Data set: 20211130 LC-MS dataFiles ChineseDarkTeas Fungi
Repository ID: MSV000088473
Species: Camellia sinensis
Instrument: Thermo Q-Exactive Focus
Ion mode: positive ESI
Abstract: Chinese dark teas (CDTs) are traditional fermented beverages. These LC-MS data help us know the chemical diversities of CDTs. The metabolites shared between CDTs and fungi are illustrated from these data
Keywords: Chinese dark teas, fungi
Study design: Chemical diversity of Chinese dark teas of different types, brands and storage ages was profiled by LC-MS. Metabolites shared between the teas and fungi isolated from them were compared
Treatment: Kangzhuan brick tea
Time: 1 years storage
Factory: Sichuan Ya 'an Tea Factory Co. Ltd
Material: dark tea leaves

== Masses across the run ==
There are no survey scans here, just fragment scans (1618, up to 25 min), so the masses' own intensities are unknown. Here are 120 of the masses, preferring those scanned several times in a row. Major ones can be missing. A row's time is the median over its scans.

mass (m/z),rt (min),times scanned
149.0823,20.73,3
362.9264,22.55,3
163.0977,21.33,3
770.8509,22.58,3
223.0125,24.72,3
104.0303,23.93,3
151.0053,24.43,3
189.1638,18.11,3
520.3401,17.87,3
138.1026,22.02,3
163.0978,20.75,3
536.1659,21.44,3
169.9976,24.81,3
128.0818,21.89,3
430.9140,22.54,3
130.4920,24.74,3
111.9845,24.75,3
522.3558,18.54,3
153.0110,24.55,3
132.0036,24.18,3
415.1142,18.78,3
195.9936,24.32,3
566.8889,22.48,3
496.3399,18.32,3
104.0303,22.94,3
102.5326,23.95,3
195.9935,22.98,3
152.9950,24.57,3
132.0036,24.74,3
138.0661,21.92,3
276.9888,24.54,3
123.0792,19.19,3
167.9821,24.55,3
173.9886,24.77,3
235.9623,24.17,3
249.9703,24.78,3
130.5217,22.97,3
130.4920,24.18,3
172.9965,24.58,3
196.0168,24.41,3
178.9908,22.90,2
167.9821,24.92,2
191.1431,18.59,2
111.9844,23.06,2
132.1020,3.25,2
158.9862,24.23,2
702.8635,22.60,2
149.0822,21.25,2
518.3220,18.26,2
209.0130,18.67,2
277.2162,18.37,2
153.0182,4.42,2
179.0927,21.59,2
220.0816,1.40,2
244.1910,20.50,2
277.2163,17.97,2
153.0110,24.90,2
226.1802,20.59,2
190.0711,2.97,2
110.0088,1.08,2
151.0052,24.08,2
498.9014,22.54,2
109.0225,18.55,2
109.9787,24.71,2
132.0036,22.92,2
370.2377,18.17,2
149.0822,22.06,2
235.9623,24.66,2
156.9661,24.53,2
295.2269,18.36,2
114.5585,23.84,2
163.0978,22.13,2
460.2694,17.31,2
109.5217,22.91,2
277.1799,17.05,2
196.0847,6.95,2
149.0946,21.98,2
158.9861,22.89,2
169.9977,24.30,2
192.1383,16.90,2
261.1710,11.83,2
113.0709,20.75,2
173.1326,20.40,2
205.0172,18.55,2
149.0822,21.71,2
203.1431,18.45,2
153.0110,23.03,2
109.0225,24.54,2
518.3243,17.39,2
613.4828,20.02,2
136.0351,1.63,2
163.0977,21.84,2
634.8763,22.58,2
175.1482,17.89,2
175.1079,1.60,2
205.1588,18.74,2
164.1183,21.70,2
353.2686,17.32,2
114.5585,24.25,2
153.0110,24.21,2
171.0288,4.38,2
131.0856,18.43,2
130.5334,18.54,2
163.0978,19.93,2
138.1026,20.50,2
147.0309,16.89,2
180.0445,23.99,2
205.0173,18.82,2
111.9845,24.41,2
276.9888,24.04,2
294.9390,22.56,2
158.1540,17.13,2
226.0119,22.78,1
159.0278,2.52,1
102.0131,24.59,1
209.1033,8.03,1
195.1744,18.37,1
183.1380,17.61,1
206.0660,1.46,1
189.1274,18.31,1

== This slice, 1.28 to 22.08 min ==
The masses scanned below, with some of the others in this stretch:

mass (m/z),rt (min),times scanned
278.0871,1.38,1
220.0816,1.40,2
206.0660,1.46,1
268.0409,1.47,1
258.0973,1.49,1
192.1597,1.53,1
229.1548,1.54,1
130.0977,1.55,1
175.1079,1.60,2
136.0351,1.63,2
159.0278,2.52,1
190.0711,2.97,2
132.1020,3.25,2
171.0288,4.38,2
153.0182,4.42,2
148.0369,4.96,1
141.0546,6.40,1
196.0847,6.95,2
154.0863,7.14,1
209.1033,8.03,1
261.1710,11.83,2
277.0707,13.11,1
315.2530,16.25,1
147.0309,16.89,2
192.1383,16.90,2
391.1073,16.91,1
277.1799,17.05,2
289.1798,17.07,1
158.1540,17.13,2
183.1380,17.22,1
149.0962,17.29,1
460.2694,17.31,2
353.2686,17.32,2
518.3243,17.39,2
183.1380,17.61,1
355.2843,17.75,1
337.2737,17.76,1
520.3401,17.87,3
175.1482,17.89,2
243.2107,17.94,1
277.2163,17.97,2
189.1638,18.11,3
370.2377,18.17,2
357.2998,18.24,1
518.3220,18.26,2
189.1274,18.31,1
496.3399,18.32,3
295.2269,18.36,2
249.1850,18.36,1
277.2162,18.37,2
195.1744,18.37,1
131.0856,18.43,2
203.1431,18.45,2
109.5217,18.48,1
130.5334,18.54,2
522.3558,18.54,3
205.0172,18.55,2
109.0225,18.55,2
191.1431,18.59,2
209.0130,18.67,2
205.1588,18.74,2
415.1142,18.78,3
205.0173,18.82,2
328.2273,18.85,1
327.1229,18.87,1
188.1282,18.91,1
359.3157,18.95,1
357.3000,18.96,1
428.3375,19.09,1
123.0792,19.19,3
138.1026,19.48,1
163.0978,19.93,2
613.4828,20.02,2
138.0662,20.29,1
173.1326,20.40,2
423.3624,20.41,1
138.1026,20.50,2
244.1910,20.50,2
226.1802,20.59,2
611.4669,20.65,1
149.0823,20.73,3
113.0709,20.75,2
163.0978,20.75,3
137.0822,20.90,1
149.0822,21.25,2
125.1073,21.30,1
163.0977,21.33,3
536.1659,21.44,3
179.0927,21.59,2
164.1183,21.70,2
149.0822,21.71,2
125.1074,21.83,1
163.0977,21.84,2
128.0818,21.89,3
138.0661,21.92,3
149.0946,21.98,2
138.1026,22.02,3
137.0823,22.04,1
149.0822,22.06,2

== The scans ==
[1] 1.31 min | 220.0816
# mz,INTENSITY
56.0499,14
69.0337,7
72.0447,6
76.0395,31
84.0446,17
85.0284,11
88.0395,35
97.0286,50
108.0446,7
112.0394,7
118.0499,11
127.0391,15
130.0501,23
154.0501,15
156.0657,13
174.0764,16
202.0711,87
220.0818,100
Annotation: The ion is C8H14NO6+. (p = 1.00). Likely class: Carboxylic acids and derivatives.
Peaks: 220.0818: C8H14NO6+ (precursor); 202.0711: C8H12NO5+; 174.0764: C7H12NO4+; 156.0657: C7H10NO3+; 154.0501: C7H8NO3+; 130.0501: C5H8NO3+; 127.0391: C6H7O3+; 118.0499: C4H8NO3+; 112.0394: C5H6NO2+; 108.0446: C6H6NO+; 97.0286: C5H5O2+; 88.0395: C3H6NO2+; 85.0284: C4H5O2+; 84.0446: C4H6NO+; 76.0395: C2H6NO2+; 72.0447: C3H6NO+; 69.0337: C4H5O+; 56.0499: C3H6N+

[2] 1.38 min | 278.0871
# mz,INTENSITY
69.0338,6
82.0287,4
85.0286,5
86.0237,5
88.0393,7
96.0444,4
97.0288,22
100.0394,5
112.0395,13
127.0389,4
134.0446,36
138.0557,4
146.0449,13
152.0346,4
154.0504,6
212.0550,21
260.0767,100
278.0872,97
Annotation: The ion is C10H16NO8+. (p = 1.00). Likely class: Carboxylic acids and derivatives.
Possible structures for C10H17NO9 [M+H-H2O]+ (probability): O=CC(NC(CC(=O)O)C(=O)O)C(O)C(O)C(O)CO 6%; O=C(O)CC(NCC(=O)C(O)C(O)C(O)CO)C(=O)O 5%; not listed 89%
Peaks: 278.0872: C10H16NO8+ (precursor); 260.0767: C10H14NO7+; 212.0550: C9H10NO5+; 154.0504: C7H8NO3+; 152.0346: C7H6NO3+; 146.0449: C5H8NO4+; 134.0446: C4H8NO4+; 127.0389: C6H7O3+; 112.0395: C5H6NO2+; 100.0394: C4H6NO2+; 97.0288: C5H5O2+; 96.0444: C5H6NO+; 88.0393: C3H6NO2+; 86.0237: C3H4NO2+; 85.0286: C4H5O2+; 69.0338: C4H5O+

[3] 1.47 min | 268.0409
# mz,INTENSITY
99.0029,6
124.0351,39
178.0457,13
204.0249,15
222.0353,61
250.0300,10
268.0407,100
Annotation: Mass differences fit H2O to 250.0300, CH2O2 to 222.0353, CH2O2 + H2O to 204.0249. Formula: undetermined. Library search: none.

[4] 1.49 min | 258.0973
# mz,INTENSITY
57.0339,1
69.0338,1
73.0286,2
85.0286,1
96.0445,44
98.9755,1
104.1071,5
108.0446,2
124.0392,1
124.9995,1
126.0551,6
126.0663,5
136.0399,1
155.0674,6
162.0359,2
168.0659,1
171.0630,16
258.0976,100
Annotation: Ion formula probably C11H16NO6+. Another ion of the same compound would help confirm this. (p = 0.54).
Peaks: 258.0976: C11H16NO6+ (precursor); 126.0551: C6H8NO2+; 108.0446: C6H6NO+; 96.0445: C5H6NO+

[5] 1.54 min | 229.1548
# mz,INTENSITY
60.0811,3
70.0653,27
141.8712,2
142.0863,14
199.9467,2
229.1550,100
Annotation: C11H21N2O3+; most likely C11H20N2O3 as [M+H]+. No structure assigned. (p = 0.91). Likely class: Carboxylic acids and derivatives.
Peaks: 229.1550: C11H21N2O3+ (precursor); 142.0863: C7H12NO2+; 70.0653: C4H8N+; 60.0811: C3H10N+

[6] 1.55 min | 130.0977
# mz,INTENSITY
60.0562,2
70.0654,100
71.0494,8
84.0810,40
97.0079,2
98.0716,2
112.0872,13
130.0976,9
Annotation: C5H12N3O+; most likely C5H11N3O as [M+H]+. No structure assigned. (p = 0.85).
Possible structures for C5H11N3O [M+H]+ (probability): 4-guanidinobutanal, N=C(N)NCCCC=O 30%; 2-hydroxypyrrolidine-1-carboximidamide, N=C(N)N1CCCC1O 15%; not listed 55%
Peaks: 130.0976: C5H12N3O+ (precursor); 112.0872: C5H10N3+; 71.0494: C4H7O+; 70.0654: C4H8N+

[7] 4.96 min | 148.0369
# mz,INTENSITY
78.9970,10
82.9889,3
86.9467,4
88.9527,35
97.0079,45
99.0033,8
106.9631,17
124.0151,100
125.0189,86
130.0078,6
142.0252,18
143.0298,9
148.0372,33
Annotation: The ion is C6H7NNaO2+. Another ion of the same compound would help confirm this. Some main peaks are unassigned, so the spectrum may be mixed.

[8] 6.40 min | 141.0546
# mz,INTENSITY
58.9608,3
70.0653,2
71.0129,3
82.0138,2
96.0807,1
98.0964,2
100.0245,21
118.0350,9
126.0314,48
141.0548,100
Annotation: The ion is C7H9O3+. (p = 1.00). Likely class: Pyrans.
Peaks: 141.0548: C7H9O3+ (precursor); 126.0314: C6H6O3+•; 71.0129: C3H3O2+

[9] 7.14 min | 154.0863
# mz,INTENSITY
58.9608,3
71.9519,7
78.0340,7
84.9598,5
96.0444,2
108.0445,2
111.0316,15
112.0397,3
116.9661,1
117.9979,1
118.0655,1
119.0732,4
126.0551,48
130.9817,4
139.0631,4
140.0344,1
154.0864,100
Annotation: C8H12NO2+; most likely C8H11NO2 as [M+H]+. No structure assigned. (p = 0.99).
Peaks: 154.0864: C8H12NO2+ (precursor); 126.0551: C6H8NO2+; 112.0397: C5H6NO2+; 111.0316: C5H5NO2+•; 78.0340: C5H4N+

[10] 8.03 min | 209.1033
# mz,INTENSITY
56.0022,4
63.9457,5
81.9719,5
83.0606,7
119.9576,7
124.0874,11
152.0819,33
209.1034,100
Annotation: C9H13N4O2+; most likely C9H12N4O2 as [M+H]+. No structure assigned. (p = 0.95).
Possible structures for C9H12N4O2 [M+H]+ (probability): 8-methylcaffeine, Cc1nc2c(c(=O)n(C)c(=O)n2C)n1C 45%; not listed 55%
Peaks: 209.1034: C9H13N4O2+ (precursor); 152.0819: C7H10N3O+; 124.0874: C6H10N3+; 83.0606: C4H7N2+

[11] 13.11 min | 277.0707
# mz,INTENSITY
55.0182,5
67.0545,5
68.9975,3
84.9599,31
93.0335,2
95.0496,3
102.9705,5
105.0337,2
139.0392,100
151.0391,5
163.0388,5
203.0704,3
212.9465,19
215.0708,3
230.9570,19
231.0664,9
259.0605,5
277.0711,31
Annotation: The ion is C14H13O6+. (p = 1.00). Likely class: Benzopyrans.
Peaks: 277.0711: C14H13O6+ (precursor); 259.0605: C14H11O5+; 231.0664: C13H11O4+; 163.0388: C9H7O3+; 151.0391: C8H7O3+; 139.0392: C7H7O3+; 67.0545: C5H7+; 55.0182: C3H3O+

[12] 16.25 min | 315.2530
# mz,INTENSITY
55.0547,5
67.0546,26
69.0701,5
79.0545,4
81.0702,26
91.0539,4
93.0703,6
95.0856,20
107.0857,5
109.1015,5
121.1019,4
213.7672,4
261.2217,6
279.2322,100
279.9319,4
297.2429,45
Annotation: The ion is C18H35O4+. (p = 1.00).
Peaks: 297.2429: C18H33O3+; 279.2322: C18H31O2+; 261.2217: C18H29O+; 121.1019: C9H13+; 109.1015: C8H13+; 107.0857: C8H11+; 95.0856: C7H11+; 93.0703: C7H9+; 91.0539: C7H7+; 81.0702: C6H9+; 69.0701: C5H9+; 67.0546: C5H7+; 55.0547: C4H7+

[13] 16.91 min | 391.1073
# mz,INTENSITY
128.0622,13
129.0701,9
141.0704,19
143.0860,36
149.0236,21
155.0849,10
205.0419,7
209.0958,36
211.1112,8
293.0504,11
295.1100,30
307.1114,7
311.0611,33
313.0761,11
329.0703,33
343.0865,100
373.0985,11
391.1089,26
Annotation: The ion is best explained as C15H13F2N8O3+.
Peaks: 391.1089: C15H13F2N8O3+ (precursor); 343.0865: C14H9F2N8O+; 329.0703: C13H7F2N8O+; 313.0761: C13H7F2N8+; 311.0611: C13H5F2N8+; 307.1114: C13H13F2N6O+; 149.0236: C8H5O3+

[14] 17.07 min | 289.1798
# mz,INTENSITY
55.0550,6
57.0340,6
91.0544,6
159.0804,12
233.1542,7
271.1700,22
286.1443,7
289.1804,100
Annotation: C18H25O3+; most likely C18H24O3 as [M+H]+. No structure assigned. (p = 0.96).
Possible structures for C18H24O3 [M+H]+ (probability): Estriol, CC12CCC3c4ccc(O)cc4CCC3C1CC(O)C2O 48%; 7alpha-hydroxy-17beta-estradiol, CC12CCC3c4ccc(O)cc4CC(O)C3C1CCC2O 8%; COc1ccc2c(c1)CC1(O)CCCC(C)(C)C1CC2=O 4%; not listed 40%
Peaks: 289.1804: C18H25O3+ (precursor); 271.1700: C18H23O2+; 233.1542: C15H21O2+; 159.0804: C11H11O+; 91.0544: C7H7+; 57.0340: C3H5O+; 55.0550: C4H7+

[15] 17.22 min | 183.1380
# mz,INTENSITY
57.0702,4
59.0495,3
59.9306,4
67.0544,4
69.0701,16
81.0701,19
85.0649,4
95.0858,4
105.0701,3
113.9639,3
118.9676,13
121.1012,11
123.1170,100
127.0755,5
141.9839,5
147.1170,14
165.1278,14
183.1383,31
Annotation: C11H19O2+; most likely C11H18O2 as [M+H]+. No structure assigned. (p = 0.78).
Possible structures for C11H18O2 [M+H]+ (probability): CC1(C)CCCC2(C)OC(=O)CC12 9%; 6-(3-hexenyl)tetrahydro-2H-pyran-2-one, CCC=CCCC1CCCC(=O)O1 7%; not listed 84%
Peaks: 183.1383: C11H19O2+ (precursor); 165.1278: C11H17O+; 147.1170: C11H15+; 127.0755: C7H11O2+; 123.1170: C9H15+; 121.1012: C9H13+; 95.0858: C7H11+; 81.0701: C6H9+; 69.0701: C5H9+; 67.0544: C5H7+; 57.0702: C4H9+

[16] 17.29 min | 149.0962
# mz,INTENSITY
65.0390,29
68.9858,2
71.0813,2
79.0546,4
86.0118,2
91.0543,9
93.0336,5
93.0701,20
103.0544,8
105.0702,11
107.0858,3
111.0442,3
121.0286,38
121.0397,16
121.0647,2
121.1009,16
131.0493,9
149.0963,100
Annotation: The ion is C10H13O+. (p = 1.00).
Peaks: 149.0963: C10H13O+ (precursor); 121.1009: C9H13+; 121.0647: C8H9O+; 107.0858: C8H11+; 105.0702: C8H9+; 103.0544: C8H7+; 93.0701: C7H9+; 93.0336: C6H5O+; 91.0543: C7H7+; 79.0546: C6H7+; 65.0390: C5H5+

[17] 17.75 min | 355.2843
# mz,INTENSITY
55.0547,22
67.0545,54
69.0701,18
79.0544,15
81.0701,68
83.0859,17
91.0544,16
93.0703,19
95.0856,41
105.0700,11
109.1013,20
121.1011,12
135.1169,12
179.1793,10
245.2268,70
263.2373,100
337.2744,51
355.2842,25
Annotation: Level 3: C21H38O4 | [M+H]+ | MG 18:2 or isomer. The chain is known only by its carbons and double bonds. Class: monoacylglycerol.
Peaks: 355.2842: C21H39O4+ (precursor); 337.2744: C21H37O3+; 263.2373: C18H31O+; 245.2268: C18H29+; 179.1793: C13H23+; 135.1169: C10H15+; 121.1011: C9H13+; 109.1013: C8H13+; 105.0700: C8H9+; 95.0856: C7H11+; 93.0703: C7H9+; 91.0544: C7H7+; 83.0859: C6H11+; 81.0701: C6H9+; 79.0544: C6H7+

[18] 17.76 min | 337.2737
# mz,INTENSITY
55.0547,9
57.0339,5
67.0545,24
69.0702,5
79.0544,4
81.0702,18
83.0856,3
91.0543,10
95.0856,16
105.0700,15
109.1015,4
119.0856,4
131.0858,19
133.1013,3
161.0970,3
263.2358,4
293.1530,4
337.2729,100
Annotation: Comes out with scan 17, and the two masses fit one molecule, C21H38O4, as [M+H]+ there and [M+H-H2O]+ here. That would make the ion C21H37O3+.
Peaks: 337.2729: C21H37O3+ (precursor); 161.0970: C11H13O+; 133.1013: C10H13+; 131.0858: C10H11+; 119.0856: C9H11+; 109.1015: C8H13+; 105.0700: C8H9+; 95.0856: C7H11+; 91.0543: C7H7+; 83.0856: C6H11+; 81.0702: C6H9+; 79.0544: C6H7+; 69.0702: C5H9+; 67.0545: C5H7+; 57.0339: C3H5O+; 55.0547: C4H7+

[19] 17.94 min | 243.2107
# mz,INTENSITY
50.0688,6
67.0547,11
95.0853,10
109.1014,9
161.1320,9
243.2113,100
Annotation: The ion is C18H27+. (p = 0.97).
Peaks: 243.2113: C18H27+ (precursor); 161.1320: C12H17+; 109.1014: C8H13+; 95.0853: C7H11+; 67.0547: C5H7+

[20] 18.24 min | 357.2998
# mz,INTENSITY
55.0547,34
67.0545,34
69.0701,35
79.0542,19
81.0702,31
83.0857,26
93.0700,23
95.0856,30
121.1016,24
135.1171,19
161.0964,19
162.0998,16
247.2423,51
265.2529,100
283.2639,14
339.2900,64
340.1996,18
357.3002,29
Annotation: C21H40O4, seen as [M+H]+: MG 18:1. (monoacylglycerol).
Peaks: 357.3002: C21H41O4+ (precursor); 339.2900: C21H39O3+; 283.2639: C18H35O2+; 265.2529: C18H33O+; 247.2423: C18H31+; 135.1171: C10H15+; 121.1016: C9H13+; 95.0856: C7H11+; 93.0700: C7H9+; 83.0857: C6H11+; 81.0702: C6H9+; 79.0542: C6H7+; 69.0701: C5H9+; 67.0545: C5H7+; 55.0547: C4H7+

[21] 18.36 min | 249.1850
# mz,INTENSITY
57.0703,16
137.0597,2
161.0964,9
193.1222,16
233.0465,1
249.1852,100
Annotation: C16H25O2+; most likely C16H24O2 as [M+H]+. No structure assigned. (p = 0.97).
Possible structures for C16H24O2 [M+H]+ (probability): methyl 3,5-ditert-butylbenzoate, COC(=O)c1cc(C(C)(C)C)cc(C(C)(C)C)c1 37%; 3',5'-Bis(tert-butyl)-4'-hydroxyacetophenone, CC(=O)c1cc(C(C)(C)C)c(O)c(C(C)(C)C)c1 23%; not listed 40%
Peaks: 249.1852: C16H25O2+ (precursor); 193.1222: C12H17O2+; 161.0964: C11H13O+; 137.0597: C8H9O2+; 57.0703: C4H9+

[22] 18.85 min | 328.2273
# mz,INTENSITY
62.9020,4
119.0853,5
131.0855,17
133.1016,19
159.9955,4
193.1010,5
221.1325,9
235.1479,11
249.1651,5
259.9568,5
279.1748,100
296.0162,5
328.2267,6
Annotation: C21H30NO2+; most likely C21H26O2 as [M+NH4]+. No structure assigned. (p = 0.80).
Peaks: 328.2267: C21H30NO2+ (precursor); 279.1748: C20H23O+; 249.1651: C19H21+; 235.1479: C18H19+; 133.1016: C10H13+; 131.0855: C10H11+; 119.0853: C9H11+

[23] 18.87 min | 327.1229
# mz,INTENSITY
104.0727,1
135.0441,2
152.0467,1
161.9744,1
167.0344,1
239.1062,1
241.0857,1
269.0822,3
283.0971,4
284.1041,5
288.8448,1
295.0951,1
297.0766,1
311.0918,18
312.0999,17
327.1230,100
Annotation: The ion is C19H19O5+. (p = 1.00). Likely class: Flavonoids.
Peaks: 327.1230: C19H19O5+ (precursor); 312.0999: C18H16O5+•; 311.0918: C18H15O5+; 297.0766: C17H13O5+; 284.1041: C17H16O4+•; 283.0971: C17H15O4+; 269.0822: C16H13O4+; 241.0857: C15H13O3+; 239.1062: C16H15O2+; 167.0344: C8H7O4+; 135.0441: C8H7O2+

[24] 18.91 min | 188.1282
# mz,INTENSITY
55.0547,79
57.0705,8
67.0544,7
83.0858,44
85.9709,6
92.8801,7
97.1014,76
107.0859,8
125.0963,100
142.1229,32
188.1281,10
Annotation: C9H18NO3+; most likely C9H17NO3 as [M+H]+. No structure assigned. (p = 0.91).
Peaks: 188.1281: C9H18NO3+ (precursor); 142.1229: C8H16NO+; 125.0963: C8H13O+; 107.0859: C8H11+; 97.1014: C7H13+; 83.0858: C6H11+; 67.0544: C5H7+; 57.0705: C4H9+; 55.0547: C4H7+

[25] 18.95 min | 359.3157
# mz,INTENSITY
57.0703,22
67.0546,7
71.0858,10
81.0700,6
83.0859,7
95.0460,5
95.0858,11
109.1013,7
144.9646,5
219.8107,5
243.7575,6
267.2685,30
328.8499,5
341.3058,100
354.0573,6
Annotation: The ion is C21H43O4+. (p = 1.00). Likely class: Glycerolipids.
Peaks: 341.3058: C21H41O3+; 267.2685: C18H35O+; 109.1013: C8H13+; 95.0858: C7H11+; 83.0859: C6H11+; 81.0700: C6H9+; 71.0858: C5H11+; 67.0546: C5H7+; 57.0703: C4H9+

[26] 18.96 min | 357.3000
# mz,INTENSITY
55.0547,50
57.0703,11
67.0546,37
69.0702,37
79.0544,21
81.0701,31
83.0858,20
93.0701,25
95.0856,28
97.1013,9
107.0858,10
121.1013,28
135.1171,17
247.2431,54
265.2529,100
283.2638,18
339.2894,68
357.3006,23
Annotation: The ion is C21H41O4+. (p = 1.00). Likely class: Glycerolipids.
Peaks: 357.3006: C21H41O4+ (precursor); 339.2894: C21H39O3+; 283.2638: C18H35O2+; 265.2529: C18H33O+; 247.2431: C18H31+; 135.1171: C10H15+; 121.1013: C9H13+; 107.0858: C8H11+; 97.1013: C7H13+; 95.0856: C7H11+; 93.0701: C7H9+; 83.0858: C6H11+; 81.0701: C6H9+; 79.0544: C6H7+; 69.0702: C5H9+; 67.0546: C5H7+; 57.0703: C4H9+; 55.0547: C4H7+

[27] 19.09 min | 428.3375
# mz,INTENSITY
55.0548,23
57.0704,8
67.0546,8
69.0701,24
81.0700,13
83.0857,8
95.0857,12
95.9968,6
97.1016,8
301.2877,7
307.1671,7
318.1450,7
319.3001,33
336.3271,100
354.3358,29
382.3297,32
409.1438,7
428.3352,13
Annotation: The ion is C24H46NO5+. (p = 0.93).
Peaks: 428.3352: C24H46NO5+ (precursor); 336.3271: C22H42NO+; 319.3001: C22H39O+; 97.1016: C7H13+; 95.0857: C7H11+; 83.0857: C6H11+; 81.0700: C6H9+; 69.0701: C5H9+; 67.0546: C5H7+; 57.0704: C4H9+; 55.0548: C4H7+

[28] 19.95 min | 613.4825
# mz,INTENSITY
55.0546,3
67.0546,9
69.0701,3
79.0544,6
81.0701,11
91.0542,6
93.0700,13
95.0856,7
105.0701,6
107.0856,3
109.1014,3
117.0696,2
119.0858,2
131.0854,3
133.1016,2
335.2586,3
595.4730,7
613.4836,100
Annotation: C39H65O5+; most likely C39H64O5 as [M+H]+. No structure assigned. (p = 0.91).
Peaks: 613.4836: C39H65O5+ (precursor); 595.4730: C39H63O4+; 335.2586: C21H35O3+; 133.1016: C10H13+; 131.0854: C10H11+; 119.0858: C9H11+; 117.0696: C9H9+; 109.1014: C8H13+; 107.0856: C8H11+; 105.0701: C8H9+; 95.0856: C7H11+; 93.0700: C7H9+; 91.0542: C7H7+; 81.0701: C6H9+; 79.0544: C6H7+; 69.0701: C5H9+; 67.0546: C5H7+; 55.0546: C4H7+

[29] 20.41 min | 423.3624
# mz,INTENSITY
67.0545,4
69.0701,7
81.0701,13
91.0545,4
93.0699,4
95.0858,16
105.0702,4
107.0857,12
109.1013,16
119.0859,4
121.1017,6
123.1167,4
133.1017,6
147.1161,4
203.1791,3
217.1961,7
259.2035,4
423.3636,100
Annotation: The ion is C30H47O+. (p = 1.00).
Peaks: 423.3636: C30H47O+ (precursor); 217.1961: C16H25+; 203.1791: C15H23+; 147.1161: C11H15+; 133.1017: C10H13+; 123.1167: C9H15+; 121.1017: C9H13+; 119.0859: C9H11+; 109.1013: C8H13+; 107.0857: C8H11+; 105.0702: C8H9+; 95.0858: C7H11+; 93.0699: C7H9+; 91.0545: C7H7+; 81.0701: C6H9+; 69.0701: C5H9+; 67.0545: C5H7+

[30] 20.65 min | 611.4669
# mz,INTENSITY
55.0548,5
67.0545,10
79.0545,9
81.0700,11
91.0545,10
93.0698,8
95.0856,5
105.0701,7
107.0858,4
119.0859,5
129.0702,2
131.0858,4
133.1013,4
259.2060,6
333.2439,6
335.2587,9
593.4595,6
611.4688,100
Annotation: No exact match. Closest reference: DG 36:6 ([M+H]+ 613.4827), shifted by -2.0157 (-H2). 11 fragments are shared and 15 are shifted. Ion C39H63O5+, neutral C39H62O5. Treat the relationship as a lead only.
Peaks: 611.4688: C39H63O5+ (precursor); 335.2587: C21H35O3+; 333.2439: C21H33O3+; 259.2060: C18H27O+; 133.1013: C10H13+; 131.0858: C10H11+; 129.0702: C10H9+; 119.0859: C9H11+; 107.0858: C8H11+; 105.0701: C8H9+; 95.0856: C7H11+; 93.0698: C7H9+; 91.0545: C7H7+; 81.0700: C6H9+; 79.0545: C6H7+; 67.0545: C5H7+; 55.0548: C4H7+

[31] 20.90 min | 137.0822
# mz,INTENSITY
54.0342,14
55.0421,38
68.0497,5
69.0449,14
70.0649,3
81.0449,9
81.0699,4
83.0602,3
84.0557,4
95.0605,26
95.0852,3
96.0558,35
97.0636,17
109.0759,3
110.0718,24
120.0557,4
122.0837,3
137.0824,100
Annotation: The ion is C6H9N4+. (p = 1.00).
Peaks: 137.0824: C6H9N4+ (precursor); 120.0557: C6H6N3+; 110.0718: C5H8N3+; 96.0558: C4H6N3+; 95.0605: C5H7N2+; 84.0557: C3H6N3+; 83.0602: C4H7N2+; 81.0449: C4H5N2+; 70.0649: C4H8N+; 69.0449: C3H5N2+; 68.0497: C4H6N+; 54.0342: C3H4N+

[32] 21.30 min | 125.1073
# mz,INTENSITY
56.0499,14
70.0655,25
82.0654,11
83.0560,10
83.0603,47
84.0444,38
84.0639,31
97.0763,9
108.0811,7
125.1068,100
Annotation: The ion is C7H13N2+. (p = 0.99).
Peaks: 125.1068: C7H13N2+ (precursor); 108.0811: C7H10N+; 97.0763: C5H9N2+; 83.0603: C4H7N2+; 82.0654: C5H8N+; 70.0655: C4H8N+; 56.0499: C3H6N+

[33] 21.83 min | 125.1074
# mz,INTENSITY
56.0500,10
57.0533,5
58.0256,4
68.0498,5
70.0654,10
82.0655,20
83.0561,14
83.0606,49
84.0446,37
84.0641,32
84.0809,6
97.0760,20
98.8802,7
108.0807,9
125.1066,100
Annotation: The ion is C7H13N2+. (p = 0.99).
Peaks: 125.1066: C7H13N2+ (precursor); 108.0807: C7H10N+; 97.0760: C5H9N2+; 84.0809: C5H10N+; 83.0606: C4H7N2+; 82.0655: C5H8N+; 70.0654: C4H8N+; 68.0498: C4H6N+; 56.0500: C3H6N+

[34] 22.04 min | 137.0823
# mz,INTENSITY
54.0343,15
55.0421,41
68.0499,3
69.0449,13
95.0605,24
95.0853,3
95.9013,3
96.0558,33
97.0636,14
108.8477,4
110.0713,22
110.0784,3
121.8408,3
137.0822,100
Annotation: The ion is C6H9N4+. (p = 1.00).
Peaks: 137.0822: C6H9N4+ (precursor); 110.0713: C5H8N3+; 96.0558: C4H6N3+; 95.0605: C5H7N2+; 69.0449: C3H5N2+; 68.0499: C4H6N+; 54.0343: C3H4N+

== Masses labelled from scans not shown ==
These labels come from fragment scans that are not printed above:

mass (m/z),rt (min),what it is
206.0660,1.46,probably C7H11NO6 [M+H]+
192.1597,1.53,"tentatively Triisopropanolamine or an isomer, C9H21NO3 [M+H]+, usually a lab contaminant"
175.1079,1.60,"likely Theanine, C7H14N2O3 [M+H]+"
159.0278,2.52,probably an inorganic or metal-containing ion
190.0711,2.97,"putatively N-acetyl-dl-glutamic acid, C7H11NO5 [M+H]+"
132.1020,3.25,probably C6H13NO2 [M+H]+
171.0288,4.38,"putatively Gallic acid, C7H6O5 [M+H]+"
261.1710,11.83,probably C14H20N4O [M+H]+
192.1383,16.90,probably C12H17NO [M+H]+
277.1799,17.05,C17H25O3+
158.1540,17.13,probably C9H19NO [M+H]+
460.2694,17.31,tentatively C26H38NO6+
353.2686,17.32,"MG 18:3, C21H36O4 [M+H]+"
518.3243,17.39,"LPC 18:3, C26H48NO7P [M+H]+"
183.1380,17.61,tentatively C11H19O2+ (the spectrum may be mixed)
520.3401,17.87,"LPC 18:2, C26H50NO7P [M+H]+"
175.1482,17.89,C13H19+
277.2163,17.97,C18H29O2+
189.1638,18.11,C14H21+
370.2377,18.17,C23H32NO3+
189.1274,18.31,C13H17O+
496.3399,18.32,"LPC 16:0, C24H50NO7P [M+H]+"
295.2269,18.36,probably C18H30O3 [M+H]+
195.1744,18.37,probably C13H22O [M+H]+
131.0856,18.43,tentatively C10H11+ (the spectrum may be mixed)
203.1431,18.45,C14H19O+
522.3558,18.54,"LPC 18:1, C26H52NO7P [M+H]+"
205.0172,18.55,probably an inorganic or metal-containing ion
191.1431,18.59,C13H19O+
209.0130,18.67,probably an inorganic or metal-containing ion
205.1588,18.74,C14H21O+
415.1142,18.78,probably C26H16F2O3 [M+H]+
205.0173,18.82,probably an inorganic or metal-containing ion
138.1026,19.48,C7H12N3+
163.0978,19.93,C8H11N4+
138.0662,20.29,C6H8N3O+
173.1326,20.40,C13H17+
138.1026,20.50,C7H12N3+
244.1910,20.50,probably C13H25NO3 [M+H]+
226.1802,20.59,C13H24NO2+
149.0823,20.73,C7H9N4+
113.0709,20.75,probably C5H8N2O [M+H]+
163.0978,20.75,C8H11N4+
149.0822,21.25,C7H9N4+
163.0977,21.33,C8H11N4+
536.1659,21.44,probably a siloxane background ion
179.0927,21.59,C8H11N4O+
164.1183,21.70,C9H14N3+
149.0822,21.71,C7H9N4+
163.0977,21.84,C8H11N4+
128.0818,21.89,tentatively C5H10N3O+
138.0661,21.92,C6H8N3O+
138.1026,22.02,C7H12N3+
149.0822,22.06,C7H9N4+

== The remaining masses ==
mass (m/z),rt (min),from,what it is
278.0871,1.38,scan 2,C10H16NO8+
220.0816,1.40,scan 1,C8H14NO6+
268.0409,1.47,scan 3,no label
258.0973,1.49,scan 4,tentatively C11H16NO6+
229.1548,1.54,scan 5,probably C11H20N2O3 [M+H]+
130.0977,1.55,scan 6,probably C5H11N3O [M+H]+
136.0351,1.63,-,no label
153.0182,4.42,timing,probably [M+H-H2O]+ of the molecule that gives 171.0288 (putatively Gallic acid)
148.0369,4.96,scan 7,probably C6H7NNaO2+ (the spectrum may be mixed)
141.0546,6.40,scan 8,C7H9O3+
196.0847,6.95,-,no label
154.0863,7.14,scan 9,probably C8H11NO2 [M+H]+
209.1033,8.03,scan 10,probably C9H12N4O2 [M+H]+
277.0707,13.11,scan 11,C14H13O6+
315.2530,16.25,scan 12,C18H35O4+
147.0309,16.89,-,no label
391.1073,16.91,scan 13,C15H13F2N8O3+
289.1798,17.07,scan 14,probably C18H24O3 [M+H]+
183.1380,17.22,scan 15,probably C11H18O2 [M+H]+
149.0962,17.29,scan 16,C10H13O+
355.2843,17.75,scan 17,"tentatively MG 18:2 or an isomer, C21H38O4 [M+H]+"
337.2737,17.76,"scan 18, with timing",probably [M+H-H2O]+ of the molecule that gives 355.2843 (tentatively MG 18:2 or an isomer)
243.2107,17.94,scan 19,C18H27+
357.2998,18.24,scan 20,"putatively MG 18:1, C21H40O4 [M+H]+"
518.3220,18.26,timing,probably [M+Na]+ of the molecule that gives 496.3399 (LPC 16:0)
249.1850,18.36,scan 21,probably C16H24O2 [M+H]+
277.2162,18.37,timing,probably [M+H-H2O]+ of the molecule that gives 295.2269 (C18H30O3)
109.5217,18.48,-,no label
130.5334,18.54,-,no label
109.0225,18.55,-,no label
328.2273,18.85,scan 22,probably C21H26O2 [M+NH4]+
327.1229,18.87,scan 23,C19H19O5+
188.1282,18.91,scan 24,probably C9H17NO3 [M+H]+
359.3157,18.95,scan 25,C21H43O4+
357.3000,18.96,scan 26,C21H41O4+
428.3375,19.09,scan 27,C24H46NO5+
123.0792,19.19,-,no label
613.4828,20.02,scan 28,probably C39H64O5 [M+H]+
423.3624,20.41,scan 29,C30H47O+
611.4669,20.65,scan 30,probably C39H62O5 [M+H]+
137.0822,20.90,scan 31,C6H9N4+
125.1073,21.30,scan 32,C7H13N2+
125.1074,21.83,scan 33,C7H13N2+
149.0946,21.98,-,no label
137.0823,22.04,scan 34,C6H9N4+

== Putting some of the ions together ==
- At 4.38 min, 2 masses probably come from one molecule, putatively Gallic acid (C7H6O5): 171.0288 [M+H]+ and 153.0182 [M+H-H2O]+.
- At 17.75 min, 2 masses probably come from one molecule, tentatively MG 18:2 or an isomer (C21H38O4): 355.2843 [M+H]+ and 337.2737 [M+H-H2O]+.
- At 18.32 min, 2 masses probably come from one molecule, LPC 16:0 (C24H50NO7P): 496.3399 [M+H]+ and 518.3220 [M+Na]+.
- At 18.36 min, 2 masses probably come from one molecule, C18H30O3: 295.2269 [M+H]+ and 277.2162 [M+H-H2O]+.